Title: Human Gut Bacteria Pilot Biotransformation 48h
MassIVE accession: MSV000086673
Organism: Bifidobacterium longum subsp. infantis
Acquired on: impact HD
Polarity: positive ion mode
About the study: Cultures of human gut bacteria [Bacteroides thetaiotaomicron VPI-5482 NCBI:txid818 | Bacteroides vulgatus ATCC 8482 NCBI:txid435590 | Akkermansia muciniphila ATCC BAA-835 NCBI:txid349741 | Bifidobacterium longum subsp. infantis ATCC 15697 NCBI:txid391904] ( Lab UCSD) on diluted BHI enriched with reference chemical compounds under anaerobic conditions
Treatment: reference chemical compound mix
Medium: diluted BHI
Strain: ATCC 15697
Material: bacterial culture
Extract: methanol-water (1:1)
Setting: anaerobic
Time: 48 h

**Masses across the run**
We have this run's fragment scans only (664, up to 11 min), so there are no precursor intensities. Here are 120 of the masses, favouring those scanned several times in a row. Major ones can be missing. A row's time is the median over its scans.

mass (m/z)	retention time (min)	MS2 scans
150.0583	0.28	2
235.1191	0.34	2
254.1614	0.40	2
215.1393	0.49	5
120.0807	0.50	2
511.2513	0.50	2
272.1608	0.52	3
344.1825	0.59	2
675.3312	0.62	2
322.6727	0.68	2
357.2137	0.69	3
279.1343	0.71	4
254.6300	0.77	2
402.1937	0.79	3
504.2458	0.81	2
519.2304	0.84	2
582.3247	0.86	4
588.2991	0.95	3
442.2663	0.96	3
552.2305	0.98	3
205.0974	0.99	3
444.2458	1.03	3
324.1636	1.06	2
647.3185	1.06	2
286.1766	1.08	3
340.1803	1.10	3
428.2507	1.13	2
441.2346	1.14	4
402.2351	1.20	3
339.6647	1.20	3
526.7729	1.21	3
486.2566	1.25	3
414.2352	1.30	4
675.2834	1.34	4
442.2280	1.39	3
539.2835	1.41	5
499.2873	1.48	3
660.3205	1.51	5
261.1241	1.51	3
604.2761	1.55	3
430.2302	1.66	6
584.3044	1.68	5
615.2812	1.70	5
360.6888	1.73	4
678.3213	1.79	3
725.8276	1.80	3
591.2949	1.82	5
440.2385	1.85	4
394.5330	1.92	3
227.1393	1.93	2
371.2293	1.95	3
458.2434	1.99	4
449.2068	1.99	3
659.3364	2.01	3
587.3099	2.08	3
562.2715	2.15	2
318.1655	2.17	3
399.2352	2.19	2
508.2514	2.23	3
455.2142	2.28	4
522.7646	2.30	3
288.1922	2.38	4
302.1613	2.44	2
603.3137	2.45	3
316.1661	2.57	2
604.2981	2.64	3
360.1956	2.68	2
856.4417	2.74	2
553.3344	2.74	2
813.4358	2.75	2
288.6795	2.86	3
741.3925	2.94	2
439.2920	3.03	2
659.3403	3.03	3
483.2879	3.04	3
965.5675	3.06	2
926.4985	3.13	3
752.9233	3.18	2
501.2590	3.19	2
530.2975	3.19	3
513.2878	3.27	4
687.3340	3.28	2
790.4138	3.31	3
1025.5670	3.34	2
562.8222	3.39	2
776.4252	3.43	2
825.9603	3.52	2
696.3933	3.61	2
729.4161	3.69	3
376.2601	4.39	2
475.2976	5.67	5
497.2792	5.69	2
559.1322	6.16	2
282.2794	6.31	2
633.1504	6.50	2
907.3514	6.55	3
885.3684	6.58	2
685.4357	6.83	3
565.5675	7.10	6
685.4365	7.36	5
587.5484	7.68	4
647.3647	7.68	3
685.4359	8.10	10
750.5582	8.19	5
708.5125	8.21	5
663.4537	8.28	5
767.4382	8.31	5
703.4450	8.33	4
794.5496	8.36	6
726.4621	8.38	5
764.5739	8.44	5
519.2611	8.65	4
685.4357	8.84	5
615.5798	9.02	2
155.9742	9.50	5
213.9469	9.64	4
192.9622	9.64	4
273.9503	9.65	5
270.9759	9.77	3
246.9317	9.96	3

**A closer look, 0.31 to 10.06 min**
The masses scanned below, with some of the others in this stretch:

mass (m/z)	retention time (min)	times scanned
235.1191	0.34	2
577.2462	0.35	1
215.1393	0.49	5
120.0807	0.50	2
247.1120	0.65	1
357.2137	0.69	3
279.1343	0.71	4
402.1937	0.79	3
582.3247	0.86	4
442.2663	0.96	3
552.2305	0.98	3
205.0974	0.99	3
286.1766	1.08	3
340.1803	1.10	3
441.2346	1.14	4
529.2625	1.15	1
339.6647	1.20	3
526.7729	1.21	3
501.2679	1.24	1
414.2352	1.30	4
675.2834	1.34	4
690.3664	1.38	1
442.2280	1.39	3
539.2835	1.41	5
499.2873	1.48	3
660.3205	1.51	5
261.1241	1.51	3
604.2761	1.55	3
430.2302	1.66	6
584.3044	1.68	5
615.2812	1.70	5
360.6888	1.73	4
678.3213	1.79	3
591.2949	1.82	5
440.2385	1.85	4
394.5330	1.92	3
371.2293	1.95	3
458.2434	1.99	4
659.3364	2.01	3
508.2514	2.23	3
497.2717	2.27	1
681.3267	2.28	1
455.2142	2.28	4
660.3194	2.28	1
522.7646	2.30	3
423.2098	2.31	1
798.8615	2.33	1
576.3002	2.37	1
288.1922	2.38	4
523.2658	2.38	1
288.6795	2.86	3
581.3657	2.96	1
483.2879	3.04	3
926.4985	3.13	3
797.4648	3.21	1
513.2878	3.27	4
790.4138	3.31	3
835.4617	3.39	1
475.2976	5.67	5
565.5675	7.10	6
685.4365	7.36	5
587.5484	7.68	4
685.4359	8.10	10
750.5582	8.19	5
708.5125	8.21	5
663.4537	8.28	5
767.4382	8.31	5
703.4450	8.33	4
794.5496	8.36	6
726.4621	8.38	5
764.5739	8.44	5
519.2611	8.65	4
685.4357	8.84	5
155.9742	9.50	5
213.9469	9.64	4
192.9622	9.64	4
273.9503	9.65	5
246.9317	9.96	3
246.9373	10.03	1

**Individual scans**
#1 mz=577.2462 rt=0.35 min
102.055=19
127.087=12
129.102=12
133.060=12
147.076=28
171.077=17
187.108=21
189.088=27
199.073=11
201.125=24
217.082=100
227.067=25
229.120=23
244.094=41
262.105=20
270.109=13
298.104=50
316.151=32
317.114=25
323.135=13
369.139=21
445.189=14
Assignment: C22H37N6O12+; most likely C22H36N6O12 as [M+H]+. No structure assigned. This scan alone may not settle the call.
Assigned peaks:
445.189 C13H29N6O11+ loss of C9H8O
323.135 C14H19N4O5+
316.151 C13H22N3O6+
270.109 C11H16N3O5+
244.094 C9H14N3O5+
229.120 C11H13N6+
217.082 C8H13N2O5+
201.125 C12H15N3+•
199.073 C9H7N6+
187.108 C8H15N2O3+
171.077 C7H11N2O3+
147.076 C5H11N2O3+
129.102 C6H13N2O+
127.087 C6H11N2O+
102.055 C4H8NO2+

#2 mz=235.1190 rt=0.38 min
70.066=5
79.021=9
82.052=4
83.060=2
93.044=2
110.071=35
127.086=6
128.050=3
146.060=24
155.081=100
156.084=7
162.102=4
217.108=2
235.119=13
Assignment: Composition C11H15N4O2+; not identified further.
Assigned peaks:
235.119 C11H15N4O2+ precursor
155.081 C7H11N2O2+ loss of C4H4N2
146.060 C9H8NO+ loss of C2H7N3O
127.086 C6H11N2O+ loss of C5H4N2O
110.071 C5H8N3+ loss of C6H7NO2

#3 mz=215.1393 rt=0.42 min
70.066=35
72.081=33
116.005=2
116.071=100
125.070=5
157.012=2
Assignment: Valylproline, C10H18N2O3, [M+H]+, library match (level 2). SMILES C1CC(C(=O)O)N(C(=O)C(N)C(C)C)C1.
Assigned peaks:
125.070 C6H9N2O+ loss of C4H10O2
116.071 C5H10NO2+ (piece *N1CCCC1C(=O)O)
72.081 C4H10N+ valine immonium
70.066 C4H8N+ pyrrolinium (proline/pyrrolidine immonium)

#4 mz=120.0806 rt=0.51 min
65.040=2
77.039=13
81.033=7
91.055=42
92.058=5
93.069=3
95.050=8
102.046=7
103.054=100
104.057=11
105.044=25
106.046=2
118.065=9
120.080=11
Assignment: Composition C8H10N+; not identified further.
Assigned peaks:
120.080 C8H10N+ precursor
103.054 C8H7+ loss of NH3
91.055 C7H7+ loss of CH3N
77.039 C6H5+ loss of C2H5N

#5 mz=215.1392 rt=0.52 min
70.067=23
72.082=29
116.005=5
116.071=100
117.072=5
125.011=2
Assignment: Level 2: Valylproline | C10H18N2O3 | [M+H]+ | CC(C)C(N)C(=O)N1CCCC1C(=O)O.
Assigned peaks:
116.071 C5H10NO2+ (piece *N1CCCC1C(=O)O)
72.082 C4H10N+ valine immonium

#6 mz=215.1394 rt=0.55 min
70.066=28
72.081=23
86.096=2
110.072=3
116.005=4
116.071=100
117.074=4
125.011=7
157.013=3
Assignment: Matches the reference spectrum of Valylproline. Formula C10H18N2O3, ion [M+H]+, structure C1CCC(C(=O)O)N1C(=O)C(N)C(C)C.
Assigned peaks:
116.071 C5H10NO2+ (piece *N1CCCC1C(=O)O)
86.096 C5H12N+ loss of C5H7NO3
72.081 C4H10N+ valine immonium
70.066 C4H8N+ pyrrolinium (proline/pyrrolidine immonium)

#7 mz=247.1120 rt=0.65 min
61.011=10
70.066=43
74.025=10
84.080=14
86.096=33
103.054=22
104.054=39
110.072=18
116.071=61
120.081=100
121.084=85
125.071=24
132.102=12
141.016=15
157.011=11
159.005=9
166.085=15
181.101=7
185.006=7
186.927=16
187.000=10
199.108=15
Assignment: Neutral losses: CH4S to 199.108. Small ions: 132.102 C6H14NO2+, 125.071 C6H9N2O+, 116.071 C5H10NO2+, 103.054 C8H7+, 86.096 C5H12N+, 70.066 C4H8N+. Formula: undetermined. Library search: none.

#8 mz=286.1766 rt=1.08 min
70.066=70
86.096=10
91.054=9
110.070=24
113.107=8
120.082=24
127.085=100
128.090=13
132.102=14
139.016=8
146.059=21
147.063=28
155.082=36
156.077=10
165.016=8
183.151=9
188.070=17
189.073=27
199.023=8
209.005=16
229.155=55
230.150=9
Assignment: Ion formula probably C13H24N3O4+.

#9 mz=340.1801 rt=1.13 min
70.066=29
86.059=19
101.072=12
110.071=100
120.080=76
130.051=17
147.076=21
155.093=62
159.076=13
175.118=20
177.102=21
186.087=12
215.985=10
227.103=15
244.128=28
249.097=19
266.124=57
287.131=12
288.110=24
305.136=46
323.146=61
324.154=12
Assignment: Small ions: 155.093 C6H11N4O+. Formula: undetermined. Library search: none.

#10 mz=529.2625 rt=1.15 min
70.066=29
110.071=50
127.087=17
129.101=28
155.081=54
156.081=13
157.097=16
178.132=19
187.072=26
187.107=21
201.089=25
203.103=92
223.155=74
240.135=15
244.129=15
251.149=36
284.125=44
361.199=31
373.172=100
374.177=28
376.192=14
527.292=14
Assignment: C22H37N6O9+; most likely C22H36N6O9 as [M+H]+. No structure assigned. This scan alone may not settle the call.
Assigned peaks:
373.172 C15H25N4O7+ loss of C7H12N2O2
361.199 C17H25N6O3+ loss of C5H12O6
284.125 C12H18N3O5+
251.149 C11H23O6+
244.129 C10H18N3O4+
240.135 C11H18N3O3+
223.155 C11H19N4O+
203.103 C8H15N2O4+
157.097 C7H13N2O2+
156.081 C11H10N+
155.081 C7H11N2O2+
127.087 C6H11N2O+
110.071 C5H8N3+
70.066 C4H8N+

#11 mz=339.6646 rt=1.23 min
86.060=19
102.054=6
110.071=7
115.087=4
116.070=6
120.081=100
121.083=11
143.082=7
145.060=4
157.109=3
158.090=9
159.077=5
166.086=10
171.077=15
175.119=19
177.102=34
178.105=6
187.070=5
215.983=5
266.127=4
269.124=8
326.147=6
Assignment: Small ions: 120.081 C8H10N+, 116.070 C5H10NO2+, 110.071 C5H8N3+, 86.060 C4H8NO+. Formula: undetermined. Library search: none.

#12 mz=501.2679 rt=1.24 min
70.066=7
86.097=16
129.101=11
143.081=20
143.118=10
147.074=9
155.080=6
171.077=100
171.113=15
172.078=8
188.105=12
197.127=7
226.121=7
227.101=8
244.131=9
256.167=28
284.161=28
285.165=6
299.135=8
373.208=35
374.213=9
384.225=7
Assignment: C21H37N6O8+; most likely C21H36N6O8 as [M+H]+. No structure assigned.
Assigned peaks:
384.225 C17H30N5O5+ loss of C4H7NO3
373.208 C16H29N4O6+ loss of C5H8N2O2
299.135 C12H19N4O5+
284.161 C13H22N3O4+
171.113 C8H15N2O2+
171.077 C7H11N2O3+
143.118 C7H15N2O+
143.081 C6H11N2O2+
86.097 C5H12N+
70.066 C4H8N+

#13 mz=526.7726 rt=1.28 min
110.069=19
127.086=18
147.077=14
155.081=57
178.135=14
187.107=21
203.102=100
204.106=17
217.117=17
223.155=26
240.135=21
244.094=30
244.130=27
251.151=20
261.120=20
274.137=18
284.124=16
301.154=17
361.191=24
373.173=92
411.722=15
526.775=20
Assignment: Small ions: 147.077 C5H11N2O3+, 127.086 C6H11N2O+. Formula: undetermined. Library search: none.

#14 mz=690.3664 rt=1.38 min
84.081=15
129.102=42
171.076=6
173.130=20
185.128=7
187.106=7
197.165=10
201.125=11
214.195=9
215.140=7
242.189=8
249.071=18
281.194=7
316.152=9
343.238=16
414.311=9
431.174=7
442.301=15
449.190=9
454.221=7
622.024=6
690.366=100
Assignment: C29H52N7O12+; most likely C29H51N7O12 as [M+H]+. No structure assigned. This scan alone may not settle the call.
Assigned peaks:
690.366 C29H52N7O12+ precursor
449.190 C19H31NO11+•
442.301 C20H44NO9+
431.174 C12H27N6O11+
414.311 C25H40N3O2+
343.238 C21H31N2O2+
316.152 C14H18N7O2+
249.071 C8H13N2O7+
197.165 C11H21N2O+
185.128 C9H17N2O2+
173.130 C8H17N2O2+
171.076 C7H11N2O3+
129.102 C6H13N2O+
84.081 C5H10N+

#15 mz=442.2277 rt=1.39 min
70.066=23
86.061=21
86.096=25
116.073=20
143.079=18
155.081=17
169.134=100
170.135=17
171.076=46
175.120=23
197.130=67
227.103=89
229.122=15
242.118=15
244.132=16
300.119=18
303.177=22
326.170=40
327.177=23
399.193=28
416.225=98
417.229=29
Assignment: Small ions: 171.076 C7H11N2O3+, 86.096 C5H12N+. Formula: undetermined. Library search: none.

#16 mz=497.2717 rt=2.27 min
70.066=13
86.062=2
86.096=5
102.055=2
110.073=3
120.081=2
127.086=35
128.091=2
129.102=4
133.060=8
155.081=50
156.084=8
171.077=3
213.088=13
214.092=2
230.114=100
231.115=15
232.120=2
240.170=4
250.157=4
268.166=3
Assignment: [M+H]+ of C22H36N6O7; a weak lead is CCC(C)C(NC(=O)C1CCCN1C(=O)CN)C(=O)N1CCCC1C(=O)NC(CC(N)=O)C(=O)O or something close to it. Class: Polypeptides.
Assigned peaks:
230.114 C9H16N3O4+
213.088 C10H9N6+
155.081 C7H11N2O2+
133.060 C4H9N2O3+
129.102 C6H13N2O+
127.086 C6H11N2O+
86.096 C5H12N+
70.066 C4H8N+

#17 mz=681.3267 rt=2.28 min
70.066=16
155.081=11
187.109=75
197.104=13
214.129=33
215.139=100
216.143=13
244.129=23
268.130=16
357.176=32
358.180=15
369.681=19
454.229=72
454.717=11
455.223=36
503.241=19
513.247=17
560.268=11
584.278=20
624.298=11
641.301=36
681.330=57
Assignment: Formula: undetermined. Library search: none.

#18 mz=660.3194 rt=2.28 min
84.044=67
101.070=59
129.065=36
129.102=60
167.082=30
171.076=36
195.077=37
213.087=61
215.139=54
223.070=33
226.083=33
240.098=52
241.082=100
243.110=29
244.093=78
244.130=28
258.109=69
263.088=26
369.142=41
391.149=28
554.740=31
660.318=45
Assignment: Ion formula probably C27H46N7O12+. This scan alone may not settle the call.
Assigned peaks:
660.318 C27H46N7O12+ precursor
263.088 C9H15N2O7+
258.109 C10H16N3O5+
244.093 C9H14N3O5+
243.110 C11H17NO5+•
240.098 C10H14N3O4+
215.139 C10H19N2O3+
213.087 C9H13N2O4+
195.077 C9H11N2O3+
171.076 C7H11N2O3+
167.082 C8H11N2O2+
129.102 C6H13N2O+
101.070 C4H9N2O+
84.044 C4H6NO+

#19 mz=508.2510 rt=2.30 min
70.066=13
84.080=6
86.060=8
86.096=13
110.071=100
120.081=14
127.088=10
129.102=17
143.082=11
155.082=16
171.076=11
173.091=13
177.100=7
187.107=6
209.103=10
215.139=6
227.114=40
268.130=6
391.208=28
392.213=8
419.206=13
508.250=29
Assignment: C22H34N7O7+; most likely C22H33N7O7 as [M+H]+. No structure assigned. This scan alone may not settle the call.
Assigned peaks:
508.250 C22H34N7O7+ precursor
391.208 C18H27N6O4+ loss of C4H7NO3
268.130 C12H18N3O4+
227.114 C9H15N4O3+
215.139 C10H19N2O3+
187.107 C8H15N2O3+
171.076 C7H11N2O3+
155.082 C7H11N2O2+
143.082 C6H11N2O2+
129.102 C6H13N2O+
120.081 C8H10N+
110.071 C5H8N3+
86.096 C5H12N+
86.060 C4H8NO+
70.066 C4H8N+

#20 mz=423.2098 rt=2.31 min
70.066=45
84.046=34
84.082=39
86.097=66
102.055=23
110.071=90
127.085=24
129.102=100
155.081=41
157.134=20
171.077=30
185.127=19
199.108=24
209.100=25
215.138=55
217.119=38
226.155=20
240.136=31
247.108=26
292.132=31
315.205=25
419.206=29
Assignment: Small ions: 171.077 C7H11N2O3+, 157.134 C8H17N2O+, 110.071 C5H8N3+, 102.055 C4H8NO2+, 86.097 C5H12N+. Formula: undetermined. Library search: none.

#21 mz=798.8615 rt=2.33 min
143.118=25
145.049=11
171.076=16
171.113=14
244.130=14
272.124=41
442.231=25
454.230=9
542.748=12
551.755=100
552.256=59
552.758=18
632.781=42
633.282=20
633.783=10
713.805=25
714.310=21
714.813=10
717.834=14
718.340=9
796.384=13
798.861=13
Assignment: Small ions: 171.113 C8H15N2O2+, 171.076 C7H11N2O3+, 143.118 C7H15N2O+. Formula: undetermined. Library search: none.

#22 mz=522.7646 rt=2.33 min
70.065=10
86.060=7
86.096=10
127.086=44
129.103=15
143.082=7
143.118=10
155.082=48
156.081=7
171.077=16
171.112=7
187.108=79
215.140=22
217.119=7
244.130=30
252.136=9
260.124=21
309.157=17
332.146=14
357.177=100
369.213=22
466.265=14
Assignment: Small ions: 171.077 C7H11N2O3+, 156.081 C11H10N+, 155.082 C7H11N2O2+, 143.118 C7H15N2O+, 143.082 C6H11N2O2+, 129.103 C6H13N2O+, 86.096 C5H12N+, 86.060 C4H8NO+, 70.065 C4H8N+. Formula: undetermined. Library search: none.

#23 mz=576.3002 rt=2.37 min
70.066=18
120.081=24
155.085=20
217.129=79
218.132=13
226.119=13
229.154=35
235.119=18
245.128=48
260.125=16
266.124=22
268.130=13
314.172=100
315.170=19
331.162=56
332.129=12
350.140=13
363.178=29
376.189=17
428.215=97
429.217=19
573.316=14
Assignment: Small ions: 120.081 C8H10N+, 70.066 C4H8N+. Formula: undetermined. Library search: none.

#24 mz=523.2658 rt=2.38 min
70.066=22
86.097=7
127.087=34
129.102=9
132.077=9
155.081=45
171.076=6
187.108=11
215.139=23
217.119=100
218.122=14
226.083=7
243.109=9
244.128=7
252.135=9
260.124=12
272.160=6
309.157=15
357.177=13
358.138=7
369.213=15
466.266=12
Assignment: Small ions: 155.081 C7H11N2O2+, 127.087 C6H11N2O+, 70.066 C4H8N+. Formula: undetermined. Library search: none.

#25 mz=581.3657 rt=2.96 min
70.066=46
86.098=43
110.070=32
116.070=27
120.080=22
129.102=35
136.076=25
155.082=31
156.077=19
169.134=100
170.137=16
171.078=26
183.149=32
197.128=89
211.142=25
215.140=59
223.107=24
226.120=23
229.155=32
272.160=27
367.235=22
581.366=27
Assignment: C28H49N6O7+; most likely C28H48N6O7 as [M+H]+. No structure assigned. This scan alone may not settle the call.
Ranked candidates for C28H48N6O7 [M+H]+:
18% CC(C)CC(NC(=O)C(NC(=O)C1CCCN1)C(C)C)C(=O)NCC(=O)N1CCCC1C(=O)NC(C(=O)O)C(C)C
82% not listed
Assigned peaks:
581.366 C28H49N6O7+ precursor
367.235 C18H31N4O4+
272.160 C12H22N3O4+
229.155 C11H21N2O3+
226.120 C12H18O4+•
223.107 C11H15N2O3+
215.140 C10H19N2O3+
211.142 C9H17N5O+•
197.128 C10H17N2O2+
183.149 C10H19N2O+
169.134 C9H17N2O+
156.077 C6H10N3O2+
155.082 C7H11N2O2+
136.076 C8H10NO+
129.102 C6H13N2O+
120.080 C8H10N+
116.070 C5H10NO2+

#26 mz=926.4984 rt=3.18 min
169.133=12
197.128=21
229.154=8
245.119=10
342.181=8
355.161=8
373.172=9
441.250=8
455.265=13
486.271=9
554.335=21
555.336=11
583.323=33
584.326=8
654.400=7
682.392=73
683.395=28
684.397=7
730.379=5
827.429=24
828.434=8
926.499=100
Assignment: C45H68N9O12+; most likely C45H67N9O12 as [M+H]+. No structure assigned.
Assigned peaks:
926.499 C45H68N9O12+ precursor
827.429 C40H59N8O11+ loss of C5H9NO
342.181 C19H24N3O3+
197.128 C10H17N2O2+

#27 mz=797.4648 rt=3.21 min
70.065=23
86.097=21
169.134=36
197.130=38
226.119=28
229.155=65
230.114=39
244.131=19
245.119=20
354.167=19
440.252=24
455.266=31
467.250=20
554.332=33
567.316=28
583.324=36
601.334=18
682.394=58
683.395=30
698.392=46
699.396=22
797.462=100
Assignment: Small ions: 86.097 C5H12N+, 70.065 C4H8N+. Formula: undetermined. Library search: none.

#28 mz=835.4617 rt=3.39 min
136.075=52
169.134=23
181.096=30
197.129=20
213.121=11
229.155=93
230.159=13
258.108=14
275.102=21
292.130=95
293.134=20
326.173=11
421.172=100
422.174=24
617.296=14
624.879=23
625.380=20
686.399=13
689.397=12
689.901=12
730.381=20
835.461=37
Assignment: Small ions: 169.134 C9H17N2O+. Formula: undetermined. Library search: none.

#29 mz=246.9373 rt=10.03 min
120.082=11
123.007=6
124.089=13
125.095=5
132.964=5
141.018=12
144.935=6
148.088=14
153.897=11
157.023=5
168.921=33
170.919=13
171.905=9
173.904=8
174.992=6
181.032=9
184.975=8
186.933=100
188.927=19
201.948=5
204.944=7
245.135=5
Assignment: Reads as inorganic or metal-containing ion.

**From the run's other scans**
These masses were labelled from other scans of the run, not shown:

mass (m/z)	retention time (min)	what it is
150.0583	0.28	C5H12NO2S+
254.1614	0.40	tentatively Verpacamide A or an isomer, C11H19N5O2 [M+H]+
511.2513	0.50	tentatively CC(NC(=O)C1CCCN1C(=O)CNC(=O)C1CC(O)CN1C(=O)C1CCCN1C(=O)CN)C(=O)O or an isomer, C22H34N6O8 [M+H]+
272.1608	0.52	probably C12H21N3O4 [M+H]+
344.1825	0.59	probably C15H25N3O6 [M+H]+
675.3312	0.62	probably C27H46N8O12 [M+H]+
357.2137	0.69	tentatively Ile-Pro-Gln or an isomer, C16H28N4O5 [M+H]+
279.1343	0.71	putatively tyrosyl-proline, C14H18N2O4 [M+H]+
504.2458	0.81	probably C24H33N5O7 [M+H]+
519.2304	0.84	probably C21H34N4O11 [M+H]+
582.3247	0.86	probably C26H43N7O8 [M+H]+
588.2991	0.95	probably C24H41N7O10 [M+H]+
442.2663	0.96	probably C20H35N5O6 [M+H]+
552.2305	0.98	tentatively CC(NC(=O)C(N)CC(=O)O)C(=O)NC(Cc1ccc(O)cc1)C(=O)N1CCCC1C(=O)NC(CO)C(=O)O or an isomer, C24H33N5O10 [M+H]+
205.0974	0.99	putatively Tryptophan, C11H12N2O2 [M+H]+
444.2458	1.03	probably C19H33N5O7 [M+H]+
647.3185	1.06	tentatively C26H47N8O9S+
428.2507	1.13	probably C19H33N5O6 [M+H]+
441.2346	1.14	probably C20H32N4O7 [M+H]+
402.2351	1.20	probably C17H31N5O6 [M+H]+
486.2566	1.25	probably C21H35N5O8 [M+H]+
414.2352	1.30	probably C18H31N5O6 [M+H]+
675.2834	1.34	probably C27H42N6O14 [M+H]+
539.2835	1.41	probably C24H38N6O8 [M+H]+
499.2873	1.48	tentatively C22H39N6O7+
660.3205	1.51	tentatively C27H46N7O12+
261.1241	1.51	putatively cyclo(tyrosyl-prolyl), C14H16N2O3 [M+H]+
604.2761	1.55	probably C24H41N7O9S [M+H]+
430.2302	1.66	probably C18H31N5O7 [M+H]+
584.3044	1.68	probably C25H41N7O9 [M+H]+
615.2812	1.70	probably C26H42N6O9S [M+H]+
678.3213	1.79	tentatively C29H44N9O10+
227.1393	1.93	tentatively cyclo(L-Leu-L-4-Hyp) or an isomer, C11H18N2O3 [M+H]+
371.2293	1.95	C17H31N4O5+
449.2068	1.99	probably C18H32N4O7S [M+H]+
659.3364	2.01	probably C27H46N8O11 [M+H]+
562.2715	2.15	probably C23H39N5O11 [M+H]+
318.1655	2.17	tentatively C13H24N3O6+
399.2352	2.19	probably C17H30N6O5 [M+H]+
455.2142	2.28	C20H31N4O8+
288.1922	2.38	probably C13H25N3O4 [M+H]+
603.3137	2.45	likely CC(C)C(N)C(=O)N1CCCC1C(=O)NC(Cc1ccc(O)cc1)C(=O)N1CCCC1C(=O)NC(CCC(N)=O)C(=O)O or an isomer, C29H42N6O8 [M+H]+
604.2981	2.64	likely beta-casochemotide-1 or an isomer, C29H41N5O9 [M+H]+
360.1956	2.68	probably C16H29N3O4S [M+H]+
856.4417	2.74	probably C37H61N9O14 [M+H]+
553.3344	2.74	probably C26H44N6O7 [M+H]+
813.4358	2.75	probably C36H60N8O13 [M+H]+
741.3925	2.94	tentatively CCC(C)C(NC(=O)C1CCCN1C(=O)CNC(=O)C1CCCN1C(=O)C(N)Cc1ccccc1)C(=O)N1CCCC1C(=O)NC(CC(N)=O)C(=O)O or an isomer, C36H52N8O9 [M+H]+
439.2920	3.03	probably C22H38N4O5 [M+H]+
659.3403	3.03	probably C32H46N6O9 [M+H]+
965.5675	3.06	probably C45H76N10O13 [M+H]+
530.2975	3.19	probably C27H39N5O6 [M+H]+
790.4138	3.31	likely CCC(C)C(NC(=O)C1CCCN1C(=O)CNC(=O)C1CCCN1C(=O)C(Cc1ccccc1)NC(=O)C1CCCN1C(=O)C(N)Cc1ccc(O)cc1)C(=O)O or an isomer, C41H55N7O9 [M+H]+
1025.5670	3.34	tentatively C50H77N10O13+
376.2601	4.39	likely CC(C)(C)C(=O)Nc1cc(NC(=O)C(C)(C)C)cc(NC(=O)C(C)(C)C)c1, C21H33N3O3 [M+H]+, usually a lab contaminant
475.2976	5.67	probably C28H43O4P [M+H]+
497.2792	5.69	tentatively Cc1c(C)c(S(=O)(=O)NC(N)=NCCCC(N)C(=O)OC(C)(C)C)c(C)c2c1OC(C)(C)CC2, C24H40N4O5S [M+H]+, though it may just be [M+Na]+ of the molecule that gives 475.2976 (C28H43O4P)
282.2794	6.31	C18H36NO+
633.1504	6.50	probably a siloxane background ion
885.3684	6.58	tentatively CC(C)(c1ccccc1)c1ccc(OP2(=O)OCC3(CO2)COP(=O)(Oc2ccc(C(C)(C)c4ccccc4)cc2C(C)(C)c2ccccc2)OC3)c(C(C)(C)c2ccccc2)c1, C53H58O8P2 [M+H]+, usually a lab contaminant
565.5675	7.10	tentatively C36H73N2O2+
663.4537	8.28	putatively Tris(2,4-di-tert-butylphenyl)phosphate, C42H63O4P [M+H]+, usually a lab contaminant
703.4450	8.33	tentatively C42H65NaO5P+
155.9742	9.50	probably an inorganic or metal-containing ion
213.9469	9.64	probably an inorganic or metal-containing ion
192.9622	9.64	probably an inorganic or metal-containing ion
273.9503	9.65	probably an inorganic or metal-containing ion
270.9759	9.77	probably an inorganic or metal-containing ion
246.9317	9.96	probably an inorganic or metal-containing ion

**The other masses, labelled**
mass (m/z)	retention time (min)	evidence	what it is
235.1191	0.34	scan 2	C11H15N4O2+
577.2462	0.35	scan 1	probably C22H36N6O12 [M+H]+
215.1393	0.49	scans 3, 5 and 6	putatively Valylproline, C10H18N2O3 [M+H]+
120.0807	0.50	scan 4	C8H10N+
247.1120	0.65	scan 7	no label
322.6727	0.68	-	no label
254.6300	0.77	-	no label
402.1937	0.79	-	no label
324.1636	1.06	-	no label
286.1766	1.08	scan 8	tentatively C13H24N3O4+
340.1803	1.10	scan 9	no label
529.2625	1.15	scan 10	probably C22H36N6O9 [M+H]+
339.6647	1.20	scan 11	no label
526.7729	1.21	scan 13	no label
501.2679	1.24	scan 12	probably C21H36N6O8 [M+H]+
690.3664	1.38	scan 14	probably C29H51N7O12 [M+H]+
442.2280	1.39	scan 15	no label
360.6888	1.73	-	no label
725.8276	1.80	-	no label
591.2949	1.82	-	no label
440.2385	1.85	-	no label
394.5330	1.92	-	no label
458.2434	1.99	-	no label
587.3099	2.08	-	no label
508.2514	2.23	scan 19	probably C22H33N7O7 [M+H]+
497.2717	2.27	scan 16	tentatively CCC(C)C(NC(=O)C1CCCN1C(=O)CN)C(=O)N1CCCC1C(=O)NC(CC(N)=O)C(=O)O or an isomer, C22H36N6O7 [M+H]+
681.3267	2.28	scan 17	no label
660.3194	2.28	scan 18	tentatively C27H46N7O12+
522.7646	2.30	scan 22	no label
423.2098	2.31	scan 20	no label
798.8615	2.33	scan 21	no label
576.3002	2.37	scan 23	no label
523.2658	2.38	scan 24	no label
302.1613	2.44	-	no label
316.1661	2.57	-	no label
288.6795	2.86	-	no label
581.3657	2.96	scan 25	probably C28H48N6O7 [M+H]+
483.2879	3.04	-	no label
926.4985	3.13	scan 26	probably C45H67N9O12 [M+H]+
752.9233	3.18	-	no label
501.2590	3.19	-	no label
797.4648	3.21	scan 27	no label
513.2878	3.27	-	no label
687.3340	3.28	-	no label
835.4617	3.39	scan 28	no label
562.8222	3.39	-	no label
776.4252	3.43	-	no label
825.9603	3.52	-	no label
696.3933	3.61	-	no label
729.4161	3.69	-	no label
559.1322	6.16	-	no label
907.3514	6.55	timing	probably [M+Na]+ of the molecule that gives 885.3684 (C53H58O8P2), usually a lab contaminant
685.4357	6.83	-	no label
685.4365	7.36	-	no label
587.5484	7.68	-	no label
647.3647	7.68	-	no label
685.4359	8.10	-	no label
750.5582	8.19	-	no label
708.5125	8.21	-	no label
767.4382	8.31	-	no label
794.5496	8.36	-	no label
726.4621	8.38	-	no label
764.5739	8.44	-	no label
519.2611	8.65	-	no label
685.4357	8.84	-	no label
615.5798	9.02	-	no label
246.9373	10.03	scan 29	probably an inorganic or metal-containing ion

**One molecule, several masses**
- At 6.58 min, 2 masses probably come from one molecule, tentatively CC(C)(c1ccccc1)c1ccc(OP2(=O)OCC3(CO2)COP(=O)(Oc2ccc(C(C)(C)c4ccccc4)cc2C(C)(C)c2ccccc2)OC3)c(C(C)(C)c2ccccc2)c1 (C53H58O8P2), usually a lab contaminant: 885.3684 [M+H]+ and 907.3514 [M+Na]+.